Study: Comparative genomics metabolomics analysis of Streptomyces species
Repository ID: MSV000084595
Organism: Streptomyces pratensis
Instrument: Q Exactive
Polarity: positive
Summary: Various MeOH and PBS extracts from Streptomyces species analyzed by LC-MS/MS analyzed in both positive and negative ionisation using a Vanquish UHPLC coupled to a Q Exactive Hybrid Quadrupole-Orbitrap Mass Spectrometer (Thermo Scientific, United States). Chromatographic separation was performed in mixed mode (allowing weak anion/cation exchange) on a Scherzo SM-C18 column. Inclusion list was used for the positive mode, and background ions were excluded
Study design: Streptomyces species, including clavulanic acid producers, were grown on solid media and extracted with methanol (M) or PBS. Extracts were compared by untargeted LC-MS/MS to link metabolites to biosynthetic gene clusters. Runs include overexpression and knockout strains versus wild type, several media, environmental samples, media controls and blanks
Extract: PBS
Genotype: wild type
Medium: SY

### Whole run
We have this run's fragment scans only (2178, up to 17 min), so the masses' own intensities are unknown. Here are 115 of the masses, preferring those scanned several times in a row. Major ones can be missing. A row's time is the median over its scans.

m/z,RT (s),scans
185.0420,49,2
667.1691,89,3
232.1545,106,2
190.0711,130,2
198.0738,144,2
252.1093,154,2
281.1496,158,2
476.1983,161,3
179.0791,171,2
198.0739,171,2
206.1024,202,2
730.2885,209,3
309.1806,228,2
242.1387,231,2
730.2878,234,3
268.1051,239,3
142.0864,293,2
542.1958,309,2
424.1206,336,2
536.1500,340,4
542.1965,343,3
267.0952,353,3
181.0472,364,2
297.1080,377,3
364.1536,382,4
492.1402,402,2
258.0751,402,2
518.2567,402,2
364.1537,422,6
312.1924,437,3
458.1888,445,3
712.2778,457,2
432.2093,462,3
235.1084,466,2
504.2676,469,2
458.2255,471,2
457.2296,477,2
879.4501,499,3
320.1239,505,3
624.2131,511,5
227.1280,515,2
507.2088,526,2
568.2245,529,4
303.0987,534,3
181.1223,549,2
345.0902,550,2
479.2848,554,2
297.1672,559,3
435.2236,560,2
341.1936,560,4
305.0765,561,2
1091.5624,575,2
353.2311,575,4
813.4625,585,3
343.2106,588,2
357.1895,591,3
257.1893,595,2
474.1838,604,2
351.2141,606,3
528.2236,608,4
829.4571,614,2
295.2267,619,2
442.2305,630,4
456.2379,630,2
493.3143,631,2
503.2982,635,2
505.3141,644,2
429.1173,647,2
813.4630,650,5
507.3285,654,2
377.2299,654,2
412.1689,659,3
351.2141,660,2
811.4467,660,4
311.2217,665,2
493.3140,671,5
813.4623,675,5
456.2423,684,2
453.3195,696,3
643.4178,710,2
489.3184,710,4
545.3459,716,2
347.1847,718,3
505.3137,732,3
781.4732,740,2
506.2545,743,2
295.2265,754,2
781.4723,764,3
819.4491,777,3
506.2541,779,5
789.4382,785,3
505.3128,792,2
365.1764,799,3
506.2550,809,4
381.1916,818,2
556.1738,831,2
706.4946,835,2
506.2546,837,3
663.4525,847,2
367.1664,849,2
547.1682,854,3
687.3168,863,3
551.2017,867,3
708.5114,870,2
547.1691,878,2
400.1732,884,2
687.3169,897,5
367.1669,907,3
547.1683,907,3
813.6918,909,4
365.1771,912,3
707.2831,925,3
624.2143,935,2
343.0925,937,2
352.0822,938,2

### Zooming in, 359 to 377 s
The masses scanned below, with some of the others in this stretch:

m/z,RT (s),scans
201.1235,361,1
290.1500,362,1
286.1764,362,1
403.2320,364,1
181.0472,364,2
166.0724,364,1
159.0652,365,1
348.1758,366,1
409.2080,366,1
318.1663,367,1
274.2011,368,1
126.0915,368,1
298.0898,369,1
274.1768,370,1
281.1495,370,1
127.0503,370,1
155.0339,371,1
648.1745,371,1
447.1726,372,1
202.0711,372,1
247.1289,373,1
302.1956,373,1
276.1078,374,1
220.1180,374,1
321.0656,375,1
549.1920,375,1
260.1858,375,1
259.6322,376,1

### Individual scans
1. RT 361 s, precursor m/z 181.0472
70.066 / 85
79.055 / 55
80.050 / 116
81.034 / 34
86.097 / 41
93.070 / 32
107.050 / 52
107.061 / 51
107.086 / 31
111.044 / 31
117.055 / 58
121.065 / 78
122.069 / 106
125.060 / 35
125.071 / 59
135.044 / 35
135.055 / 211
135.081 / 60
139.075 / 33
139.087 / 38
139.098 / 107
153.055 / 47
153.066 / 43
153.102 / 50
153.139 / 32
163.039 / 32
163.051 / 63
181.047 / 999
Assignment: Low-mass fragments fit 125.060 C7H9O2+, 117.055 C5H9O3+, 111.044 C6H7O2+, 107.061 C6H7N2+, 79.055 C6H7+.

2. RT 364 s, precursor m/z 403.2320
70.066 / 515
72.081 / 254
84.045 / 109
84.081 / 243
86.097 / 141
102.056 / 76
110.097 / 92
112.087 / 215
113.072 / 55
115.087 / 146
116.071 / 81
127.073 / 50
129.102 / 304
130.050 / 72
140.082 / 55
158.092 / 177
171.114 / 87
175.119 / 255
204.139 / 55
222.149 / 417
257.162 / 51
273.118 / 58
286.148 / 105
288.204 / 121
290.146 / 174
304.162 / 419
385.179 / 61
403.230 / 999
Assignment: Low-mass fragments fit 171.114 C8H15N2O2+, 158.092 C6H12N3O2+, 140.082 C6H10N3O+, 130.050 C5H8NO3+, 129.102 C6H13N2O+, 116.071 C5H10NO2+, 115.087 C5H11N2O+, 113.072 C5H9N2O+, 112.087 C5H10N3+, 110.097 C7H12N+, 102.056 C4H8NO2+, 86.097 C5H12N+, 84.081 C5H10N+, 84.045 C4H6NO+, 72.081 C4H10N+, 70.066 C4H8N+. Possible markers: 86.097 (leucine or isoleucine immonium), 84.081 (lysine or pipecolate immonium), 84.045 (glutamate or glutamine fragment).

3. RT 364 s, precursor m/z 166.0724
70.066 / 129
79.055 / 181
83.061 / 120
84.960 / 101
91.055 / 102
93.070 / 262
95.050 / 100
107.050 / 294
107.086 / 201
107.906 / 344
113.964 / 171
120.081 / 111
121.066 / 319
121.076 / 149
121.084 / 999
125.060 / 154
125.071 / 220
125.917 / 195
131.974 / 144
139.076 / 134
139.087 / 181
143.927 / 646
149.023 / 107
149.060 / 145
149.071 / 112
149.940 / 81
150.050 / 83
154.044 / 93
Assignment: Ion formula probably C6H8N5O+. A better scan would help confirm this. Some main peaks are unassigned, so the spectrum may be mixed.

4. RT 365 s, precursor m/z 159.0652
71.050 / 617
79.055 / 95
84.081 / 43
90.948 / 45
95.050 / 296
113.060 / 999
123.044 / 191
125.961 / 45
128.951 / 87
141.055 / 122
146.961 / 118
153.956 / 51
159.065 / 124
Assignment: The ion is C7H11O4+. Confidence 1.00.
Fragment ions:
- 71.050: C4H7O+ loss of C3H4O3
- 79.055: C6H7+ loss of CH4O4
- 95.050: C6H7O+ loss of CH2O2 + H2O
- 113.060: C6H9O2+ loss of CH2O2
- 123.044: C7H7O2+ loss of 2 H2O
- 141.055: C7H9O3+ loss of H2O
- 159.065: precursor

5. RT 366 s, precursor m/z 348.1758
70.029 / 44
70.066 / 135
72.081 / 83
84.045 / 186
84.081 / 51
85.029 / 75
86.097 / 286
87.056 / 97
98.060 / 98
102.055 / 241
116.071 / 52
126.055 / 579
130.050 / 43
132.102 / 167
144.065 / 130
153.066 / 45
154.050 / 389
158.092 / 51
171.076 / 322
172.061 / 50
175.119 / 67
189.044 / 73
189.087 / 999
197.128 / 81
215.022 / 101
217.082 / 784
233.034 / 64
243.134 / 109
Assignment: Ion C14H26N3O7+, likely [M+H]+ of C14H25N3O7; structure open. Confidence 0.97.
Structure candidates for C14H25N3O7 [M+H]+, most likely first:
- 24% Ser-Glu-Leu, CC(C)CC(NC(=O)C(CCC(=O)O)NC(=O)C(N)CO)C(=O)O
- 7% Ser-Glu-Ile, CCC(C)C(NC(=O)C(CCC(=O)O)NC(=O)C(N)CO)C(=O)O
- 69% none of these
Fragment ions:
- 70.029: C3H4NO+
- 70.066: C4H8N+
- 72.081: C4H10N+
- 84.045: C4H6NO+
- 84.081: C5H10N+
- 85.029: C4H5O2+
- 86.097: C5H12N+
- 87.056: C3H7N2O+
- 98.060: C5H8NO+
- 102.055: C4H8NO2+
- 116.071: C5H10NO2+
- 126.055: C6H8NO2+
- 130.050: C5H8NO3+
- 132.102: C6H14NO2+
- 144.065: C6H10NO3+
- 153.066: C7H9N2O2+
- 154.050: C7H8NO3+
- 158.092: C6H12N3O2+
- 171.076: C7H11N2O3+
- 172.061: C7H10NO4+
- 189.087: C7H13N2O4+
- 197.128: C10H17N2O2+
- 217.082: C8H13N2O5+
- 243.134: C11H19N2O4+

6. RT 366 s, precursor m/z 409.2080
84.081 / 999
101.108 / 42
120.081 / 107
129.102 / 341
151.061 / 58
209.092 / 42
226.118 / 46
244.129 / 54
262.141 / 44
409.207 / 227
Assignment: Tentatively Lys-Asp-Phe, NCCCCC(N)C(=O)NC(CC(=O)O)C(=O)NC(Cc1ccccc1)C(=O)O or a related isomer (C19H28N4O6, [M+H]+). Confidence 0.53.
Structure candidates for C19H28N4O6 [M+H]+, most likely first:
- 30% Lys-Asp-Phe, NCCCCC(N)C(=O)NC(CC(=O)O)C(=O)NC(Cc1ccccc1)C(=O)O
- 70% none of these
Fragment ions:
- 84.081: C5H10N+
- 101.108: C5H13N2+
- 120.081: C8H10N+
- 129.102: C6H13N2O+
- 209.092: C10H13N2O3+
- 244.129: C10H18N3O4+
- 262.141: C10H20N3O5+
- 409.207: precursor

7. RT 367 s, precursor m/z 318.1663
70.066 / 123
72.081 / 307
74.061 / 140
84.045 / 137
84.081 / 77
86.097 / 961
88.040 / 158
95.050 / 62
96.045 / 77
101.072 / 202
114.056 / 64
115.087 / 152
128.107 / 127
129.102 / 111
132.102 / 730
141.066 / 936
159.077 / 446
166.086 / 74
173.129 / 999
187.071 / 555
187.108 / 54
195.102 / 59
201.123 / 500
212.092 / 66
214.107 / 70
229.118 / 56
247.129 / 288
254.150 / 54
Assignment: Ion C13H24N3O6+, likely [M+H]+ of C13H23N3O6; structure open. Confidence 0.99.
Fragment ions:
- 70.066: C4H8N+
- 72.081: C4H10N+
- 74.061: C3H8NO+
- 84.045: C4H6NO+
- 84.081: C5H10N+
- 86.097: C5H12N+
- 88.040: C3H6NO2+
- 95.050: C6H7O+
- 96.045: C5H6NO+
- 101.072: C4H9N2O+
- 114.056: C5H8NO2+
- 115.087: C5H11N2O+
- 128.107: C7H14NO+
- 129.102: C6H13N2O+
- 132.102: C6H14NO2+
- 141.066: C6H9N2O2+
- 159.077: C6H11N2O3+
- 166.086: C9H12NO2+
- 173.129: C8H17N2O2+
- 187.071: C7H11N2O4+
- 187.108: C8H15N2O3+
- 195.102: C11H15O3+
- 201.123: C9H17N2O3+
- 212.092: C10H14NO4+
- 229.118: C10H17N2O4+ loss of C3H7NO2
- 247.129: C10H19N2O5+ loss of C3H5NO
- 254.150: C12H20N3O3+ loss of CH2O2 + H2O

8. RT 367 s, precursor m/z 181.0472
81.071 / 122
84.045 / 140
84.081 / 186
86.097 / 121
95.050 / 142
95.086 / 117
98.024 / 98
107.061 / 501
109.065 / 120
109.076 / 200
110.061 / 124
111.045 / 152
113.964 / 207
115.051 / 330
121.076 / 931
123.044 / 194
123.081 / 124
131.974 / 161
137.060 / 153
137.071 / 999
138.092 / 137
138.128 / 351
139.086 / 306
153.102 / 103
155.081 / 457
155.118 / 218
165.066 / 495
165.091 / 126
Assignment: Low-mass fragments fit 115.051 C4H7N2O2+, 111.045 C6H7O2+, 109.065 C7H9O+, 107.061 C6H7N2+, 95.050 C6H7O+, 81.071 C6H9+.

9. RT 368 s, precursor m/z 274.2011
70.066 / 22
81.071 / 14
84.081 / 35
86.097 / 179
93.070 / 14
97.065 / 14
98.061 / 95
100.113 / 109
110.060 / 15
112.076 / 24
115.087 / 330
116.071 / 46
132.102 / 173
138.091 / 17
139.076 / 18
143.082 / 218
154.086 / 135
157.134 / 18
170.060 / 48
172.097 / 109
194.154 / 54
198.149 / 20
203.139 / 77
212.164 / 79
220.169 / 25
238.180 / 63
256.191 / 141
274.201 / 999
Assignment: Losses from the precursor: H2O to 256.191, 2 H2O to 238.180. Low-mass fragments fit 172.097 C8H14NO3+, 132.102 C6H14NO2+, 116.071 C5H10NO2+, 112.076 C6H10NO+, 100.113 C6H14N+, 98.061 C5H8NO+, 86.097 C5H12N+, 84.081 C5H10N+, 70.066 C4H8N+. Possible markers: 86.097 (leucine or isoleucine immonium).

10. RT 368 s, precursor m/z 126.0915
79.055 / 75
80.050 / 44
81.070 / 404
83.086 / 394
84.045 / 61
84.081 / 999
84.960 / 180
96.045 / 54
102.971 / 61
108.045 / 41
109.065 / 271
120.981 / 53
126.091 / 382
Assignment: The ion is C7H12NO+. Confidence 0.99.
Fragment ions:
- 79.055: C6H7+ loss of CH5NO
- 80.050: C5H6N+ loss of C2H6O
- 81.070: C6H9+ loss of CH3NO
- 83.086: C6H11+ loss of HNCO
- 84.045: C4H6NO+ loss of C3H6
- 84.081: C5H10N+ loss of C2H2O
- 96.045: C5H6NO+ loss of C2H6
- 109.065: C7H9O+ loss of NH3
- 126.091: precursor

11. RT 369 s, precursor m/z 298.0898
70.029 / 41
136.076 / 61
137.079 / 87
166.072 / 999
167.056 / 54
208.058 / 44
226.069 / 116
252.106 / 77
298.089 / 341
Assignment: Ion C11H17NNaO7+, likely [M+Na]+ of C11H17NO7; structure open. A better scan would help confirm this. Confidence 0.78.
Structure candidates for C11H17NO7 [M+Na]+, most likely first:
- 18% CC(O)=NC1C2OCC(O2)C(O)C1OC(C)C(=O)O
- 7% CC(=O)NC1C2COC(O2)C(O)C1OC(C)C(=O)O
- 4% C=CC(=O)OC(C(C=O)NC(C)=O)C(O)C(O)CO
- 71% none of these
Fragment ions:
- 70.029: C3H4NO+
- 136.076: C8H10NO+
- 166.072: C5H12NO5+
- 167.056: C5H11O6+
- 208.058: C8H11NNaO4+ loss of C3H6O3
- 226.069: C8H13NNaO5+ loss of C3H4O2
- 298.089: precursor

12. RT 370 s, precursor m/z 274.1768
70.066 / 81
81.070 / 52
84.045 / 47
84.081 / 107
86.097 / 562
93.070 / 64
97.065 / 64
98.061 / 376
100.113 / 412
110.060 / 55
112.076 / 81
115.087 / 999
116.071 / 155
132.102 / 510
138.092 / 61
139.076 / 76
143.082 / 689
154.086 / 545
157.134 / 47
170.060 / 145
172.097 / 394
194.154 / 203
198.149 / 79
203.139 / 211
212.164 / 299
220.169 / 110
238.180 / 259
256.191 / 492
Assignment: Ion formula probably C12H24N3O4+. A better scan would help confirm this. Confidence 0.68.
Fragment ions:
- 70.066: C4H8N+
- 81.070: C6H9+
- 84.045: C4H6NO+
- 84.081: C5H10N+
- 86.097: C5H12N+
- 93.070: C7H9+
- 97.065: C6H9O+
- 98.061: C5H8NO+
- 100.113: C6H14N+
- 110.060: C6H8NO+
- 112.076: C6H10NO+
- 115.087: C5H11N2O+
- 116.071: C5H10NO2+
- 132.102: C6H14NO2+
- 138.092: C8H12NO+
- 139.076: C8H11O2+
- 143.082: C6H11N2O2+
- 154.086: C8H12NO2+
- 157.134: C8H17N2O+
- 172.097: C8H14NO3+
- 198.149: C11H20NO2+ loss of CH4N2O2
- 203.139: C9H19N2O3+ loss of C3H5NO

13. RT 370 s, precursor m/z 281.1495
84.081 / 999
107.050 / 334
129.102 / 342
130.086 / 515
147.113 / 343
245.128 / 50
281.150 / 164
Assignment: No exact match. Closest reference: a known compound, NCCCCC(NC(=O)Cc1ccccc1)C(=O)O ([M+H]+ 265.1547), shifted by +15.9949 (+O). So [M+H]+ of C14H20N2O4. Most simply an extra oxygen (hydroxylated or oxidized form), position undetermined.
Fragment ions:
- 84.081: C5H10N+
- 107.050: C7H7O+
- 129.102: C6H13N2O+
- 130.086: C6H12NO2+
- 147.113: C6H15N2O2+
- 245.128: C14H17N2O2+ loss of 2 H2O
- 281.150: precursor

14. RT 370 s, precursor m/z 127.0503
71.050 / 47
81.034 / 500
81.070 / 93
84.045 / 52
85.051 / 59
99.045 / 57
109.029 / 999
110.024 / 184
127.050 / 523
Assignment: The ion is C5H7N2O2+.

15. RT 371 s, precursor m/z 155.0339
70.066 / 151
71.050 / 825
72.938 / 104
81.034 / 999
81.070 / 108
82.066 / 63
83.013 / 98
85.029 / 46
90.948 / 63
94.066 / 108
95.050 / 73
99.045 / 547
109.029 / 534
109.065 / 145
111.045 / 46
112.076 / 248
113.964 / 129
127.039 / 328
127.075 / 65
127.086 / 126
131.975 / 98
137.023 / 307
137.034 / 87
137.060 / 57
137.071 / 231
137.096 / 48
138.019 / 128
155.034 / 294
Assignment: Losses from the precursor: H2O to 137.023, CO to 127.039, CH2O2 to 109.029, C2H2O3 to 81.034. Low-mass fragments fit 137.023 C7H5O3+, 127.039 C6H7O3+, 109.029 C6H5O2+, 99.045 C5H7O2+, 95.050 C6H7O+, 83.013 C4H3O2+, 81.034 C5H5O+, 71.050 C4H7O+.

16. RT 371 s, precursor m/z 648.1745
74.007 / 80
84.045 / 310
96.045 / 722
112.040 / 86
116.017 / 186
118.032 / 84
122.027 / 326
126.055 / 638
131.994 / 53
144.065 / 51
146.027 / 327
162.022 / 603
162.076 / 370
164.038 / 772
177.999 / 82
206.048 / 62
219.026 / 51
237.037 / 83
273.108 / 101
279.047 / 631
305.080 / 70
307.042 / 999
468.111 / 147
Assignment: Losses from the precursor: C6H12O6 to 468.111. Low-mass fragments fit 144.065 C6H10NO3+, 126.055 C6H8NO2+, 112.040 C5H6NO2+, 96.045 C5H6NO+, 84.045 C4H6NO+. Possible markers: 84.045 (glutamate or glutamine fragment).

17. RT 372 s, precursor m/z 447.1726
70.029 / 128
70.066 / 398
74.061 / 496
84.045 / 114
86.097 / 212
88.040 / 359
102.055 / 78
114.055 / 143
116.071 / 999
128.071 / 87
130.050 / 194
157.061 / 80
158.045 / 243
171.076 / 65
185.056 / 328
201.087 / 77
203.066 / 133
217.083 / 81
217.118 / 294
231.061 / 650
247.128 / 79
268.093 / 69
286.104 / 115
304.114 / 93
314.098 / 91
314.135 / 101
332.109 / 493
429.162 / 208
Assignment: Ion C17H27N4O10+, likely [M+H]+ of C17H26N4O10; structure open. Confidence 1.00. Class: Polypeptides.
Structure candidates for C17H26N4O10 [M+H]+, most likely first:
- 16% CC(O)C(NC(=O)C(CC(=O)O)NC(=O)C(N)CC(=O)O)C(=O)N1CCCC1C(=O)O (in silico)
- 84% none of these
Fragment ions:
- 70.029: C3H4NO+
- 70.066: C4H8N+
- 74.061: C3H8NO+
- 84.045: C4H6NO+
- 86.097: C5H12N+
- 88.040: C3H6NO2+
- 102.055: C4H8NO2+
- 114.055: C5H8NO2+
- 116.071: C5H10NO2+
- 128.071: C6H10NO2+
- 130.050: C5H8NO3+
- 157.061: C6H9N2O3+
- 158.045: C6H8NO4+
- 171.076: C7H11N2O3+
- 185.056: C7H9N2O4+
- 201.087: C8H13N2O4+
- 203.066: C7H11N2O5+
- 217.083: C8H13N2O5+
- 217.118: C9H17N2O4+
- 231.061: C8H11N2O6+
- 268.093: C11H14N3O5+
- 286.104: C11H16N3O6+
- 304.114: C11H18N3O7+
- 314.098: C12H16N3O7+
- 314.135: C13H20N3O6+
- 332.109: C12H18N3O8+
- 429.162: C17H25N4O9+ loss of H2O

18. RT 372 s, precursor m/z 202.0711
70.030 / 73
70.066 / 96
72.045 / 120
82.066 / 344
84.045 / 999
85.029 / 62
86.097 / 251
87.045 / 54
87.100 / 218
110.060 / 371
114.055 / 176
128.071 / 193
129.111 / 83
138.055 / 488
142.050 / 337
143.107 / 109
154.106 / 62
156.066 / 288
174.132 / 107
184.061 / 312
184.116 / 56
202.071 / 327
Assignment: The ion is C8H12NO5+. Confidence 0.99. Class: Carboxylic acids and derivatives.
Structure candidates for C8H13NO6 [M+H-H2O]+, most likely first:
- 18% 2-(1-carboxyethylamino)pentanedioic acid, CC(NC(CCC(=O)O)C(=O)O)C(=O)O
- 82% none of these
Fragment ions:
- 70.030: C3H4NO+
- 70.066: C4H8N+
- 72.045: C3H6NO+
- 82.066: C5H8N+
- 84.045: C4H6NO+
- 85.029: C4H5O2+
- 86.097: C5H12N+
- 87.045: C4H7O2+
- 110.060: C6H8NO+ loss of C2H4O4
- 114.055: C5H8NO2+ loss of C3H4O3
- 128.071: C6H10NO2+ loss of C2H2O3
- 138.055: C7H8NO2+ loss of CH2O2 + H2O
- 142.050: C6H8NO3+ loss of C2H4O2
- 156.066: C7H10NO3+ loss of CH2O2
- 184.061: C8H10NO4+ loss of H2O
- 202.071: precursor

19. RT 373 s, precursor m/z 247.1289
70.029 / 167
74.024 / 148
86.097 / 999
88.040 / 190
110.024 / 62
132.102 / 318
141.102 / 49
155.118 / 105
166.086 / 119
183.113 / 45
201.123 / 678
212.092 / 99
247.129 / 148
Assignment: Ion C10H19N2O5+, likely [M+H]+ of C10H18N2O5; structure open. Confidence 0.98.
Structure candidates for C10H18N2O5 [M+H]+, most likely first:
- 25% beta-Aspartylleucine, CC(C)CC(NC(=O)CC(N)C(=O)O)C(=O)O
- 3% Asp-Ile, CCC(C)C(NC(=O)C(N)CC(=O)O)C(=O)O
- 72% none of these
Fragment ions:
- 70.029: C3H4NO+
- 74.024: C2H4NO2+
- 86.097: C5H12N+
- 88.040: C3H6NO2+
- 110.024: C5H4NO2+
- 132.102: C6H14NO2+
- 141.102: C7H13N2O+
- 155.118: C8H15N2O+ loss of C2H4O4
- 166.086: C9H12NO2+
- 183.113: C9H15N2O2+ loss of CH2O2 + H2O
- 201.123: C9H17N2O3+ loss of CH2O2
- 212.092: C10H14NO4+ loss of H2O + NH3
- 247.129: precursor

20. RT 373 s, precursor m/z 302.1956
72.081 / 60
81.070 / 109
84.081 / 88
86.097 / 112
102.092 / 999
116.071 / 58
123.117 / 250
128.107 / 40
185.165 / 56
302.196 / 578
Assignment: Tentatively CC1(C)CC(OC(=O)CCC(=O)O)CC(C)(C)N1CCO (C15H27NO5, [M+H]+). Confidence 0.63.
Structure candidates for C15H27NO5 [M+H]+, most likely first:
- 63% CC1(C)CC(OC(=O)CCC(=O)O)CC(C)(C)N1CCO
- 5% CC1(C)CC(O)CC(C)(C)N1CCOC(=O)CCC(=O)O
- 4% CCON1C(C)(C)CC(OC(=O)CCC(=O)O)CC1(C)C
- 3% CC(O)N1C(C)(C)CC(OC(=O)CCC(=O)O)CC1(C)C
- 25% none of these
Fragment ions:
- 72.081: C4H10N+
- 81.070: C6H9+
- 84.081: C5H10N+
- 86.097: C5H12N+
- 102.092: C5H12NO+
- 116.071: C5H10NO2+
- 123.117: C9H15+
- 128.107: C7H14NO+
- 302.196: precursor

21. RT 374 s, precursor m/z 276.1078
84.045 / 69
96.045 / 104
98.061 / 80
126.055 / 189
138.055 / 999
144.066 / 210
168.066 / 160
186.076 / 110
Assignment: The ion is C11H18NO7+. Confidence 1.00. Class: Organooxygen compounds.
Fragment ions:
- 84.045: C4H6NO+
- 96.045: C5H6NO+
- 98.061: C5H8NO+
- 126.055: C6H8NO2+
- 138.055: C7H8NO2+
- 144.066: C6H10NO3+
- 168.066: C8H10NO3+
- 186.076: C8H12NO4+ loss of C3H6O3

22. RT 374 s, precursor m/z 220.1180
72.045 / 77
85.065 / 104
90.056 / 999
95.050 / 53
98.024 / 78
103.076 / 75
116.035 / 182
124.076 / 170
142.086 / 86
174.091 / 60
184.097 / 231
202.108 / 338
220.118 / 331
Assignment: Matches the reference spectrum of pantothenic acid. Formula C9H17NO5, ion [M+H]+, structure CC(C)(CO)C(O)C(=O)NCCC(=O)O.
Fragment ions:
- 72.045: C3H6NO+
- 85.065: C5H9O+
- 90.056: C3H8NO2+
- 95.050: C6H7O+
- 98.024: C4H4NO2+
- 103.076: C5H11O2+ (piece *C(O)C(C)(C)CO)
- 116.035: C4H6NO3+ (piece *C(=O)NCCC(=O)O)
- 124.076: C7H10NO+
- 142.086: C7H12NO2+ loss of C2H6O3
- 184.097: C9H14NO3+ loss of 2 H2O
- 202.108: C9H16NO4+ loss of H2O
- 220.118: precursor

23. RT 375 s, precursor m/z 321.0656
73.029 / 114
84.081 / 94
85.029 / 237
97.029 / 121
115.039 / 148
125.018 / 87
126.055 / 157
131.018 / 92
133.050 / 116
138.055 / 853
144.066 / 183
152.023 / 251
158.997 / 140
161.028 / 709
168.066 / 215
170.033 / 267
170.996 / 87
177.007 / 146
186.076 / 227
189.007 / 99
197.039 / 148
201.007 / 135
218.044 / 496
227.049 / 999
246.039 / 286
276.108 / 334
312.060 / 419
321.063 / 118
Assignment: Likely calcium adduct ion: CaC15H16NO3Na+. Confidence 0.56.

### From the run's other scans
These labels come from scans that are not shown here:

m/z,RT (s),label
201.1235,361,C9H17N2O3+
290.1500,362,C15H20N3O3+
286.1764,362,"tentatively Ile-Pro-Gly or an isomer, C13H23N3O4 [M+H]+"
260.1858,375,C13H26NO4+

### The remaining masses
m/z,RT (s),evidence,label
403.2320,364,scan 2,unassigned
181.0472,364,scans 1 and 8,unassigned
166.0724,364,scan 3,tentatively C6H8N5O+ (the spectrum may be mixed)
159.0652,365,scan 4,C7H11O4+
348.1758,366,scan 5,probably C14H25N3O7 [M+H]+
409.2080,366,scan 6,"tentatively Lys-Asp-Phe or an isomer, C19H28N4O6 [M+H]+"
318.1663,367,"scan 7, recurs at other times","probably C13H23N3O6 [M+H]+ (perhaps background, or a peak's tail)"
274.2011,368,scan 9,unassigned
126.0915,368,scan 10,C7H12NO+
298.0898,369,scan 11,probably C11H17NO7 [M+Na]+
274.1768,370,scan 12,tentatively C12H24N3O4+
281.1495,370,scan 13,probably C14H20N2O4 [M+H]+
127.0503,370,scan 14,probably C5H7N2O2+
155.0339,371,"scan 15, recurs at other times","unassigned (perhaps background, or a peak's tail)"
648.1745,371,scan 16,unassigned
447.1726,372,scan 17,probably C17H26N4O10 [M+H]+
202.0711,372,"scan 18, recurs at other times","C8H12NO5+ (perhaps background, or a peak's tail)"
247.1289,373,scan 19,probably C10H18N2O5 [M+H]+
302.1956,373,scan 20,"tentatively CC1(C)CC(OC(=O)CCC(=O)O)CC(C)(C)N1CCO, C15H27NO5 [M+H]+, usually a lab contaminant"
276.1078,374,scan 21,C11H18NO7+
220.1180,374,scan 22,"putatively pantothenic acid, C9H17NO5 [M+H]+"
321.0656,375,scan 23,probably a calcium adduct ion
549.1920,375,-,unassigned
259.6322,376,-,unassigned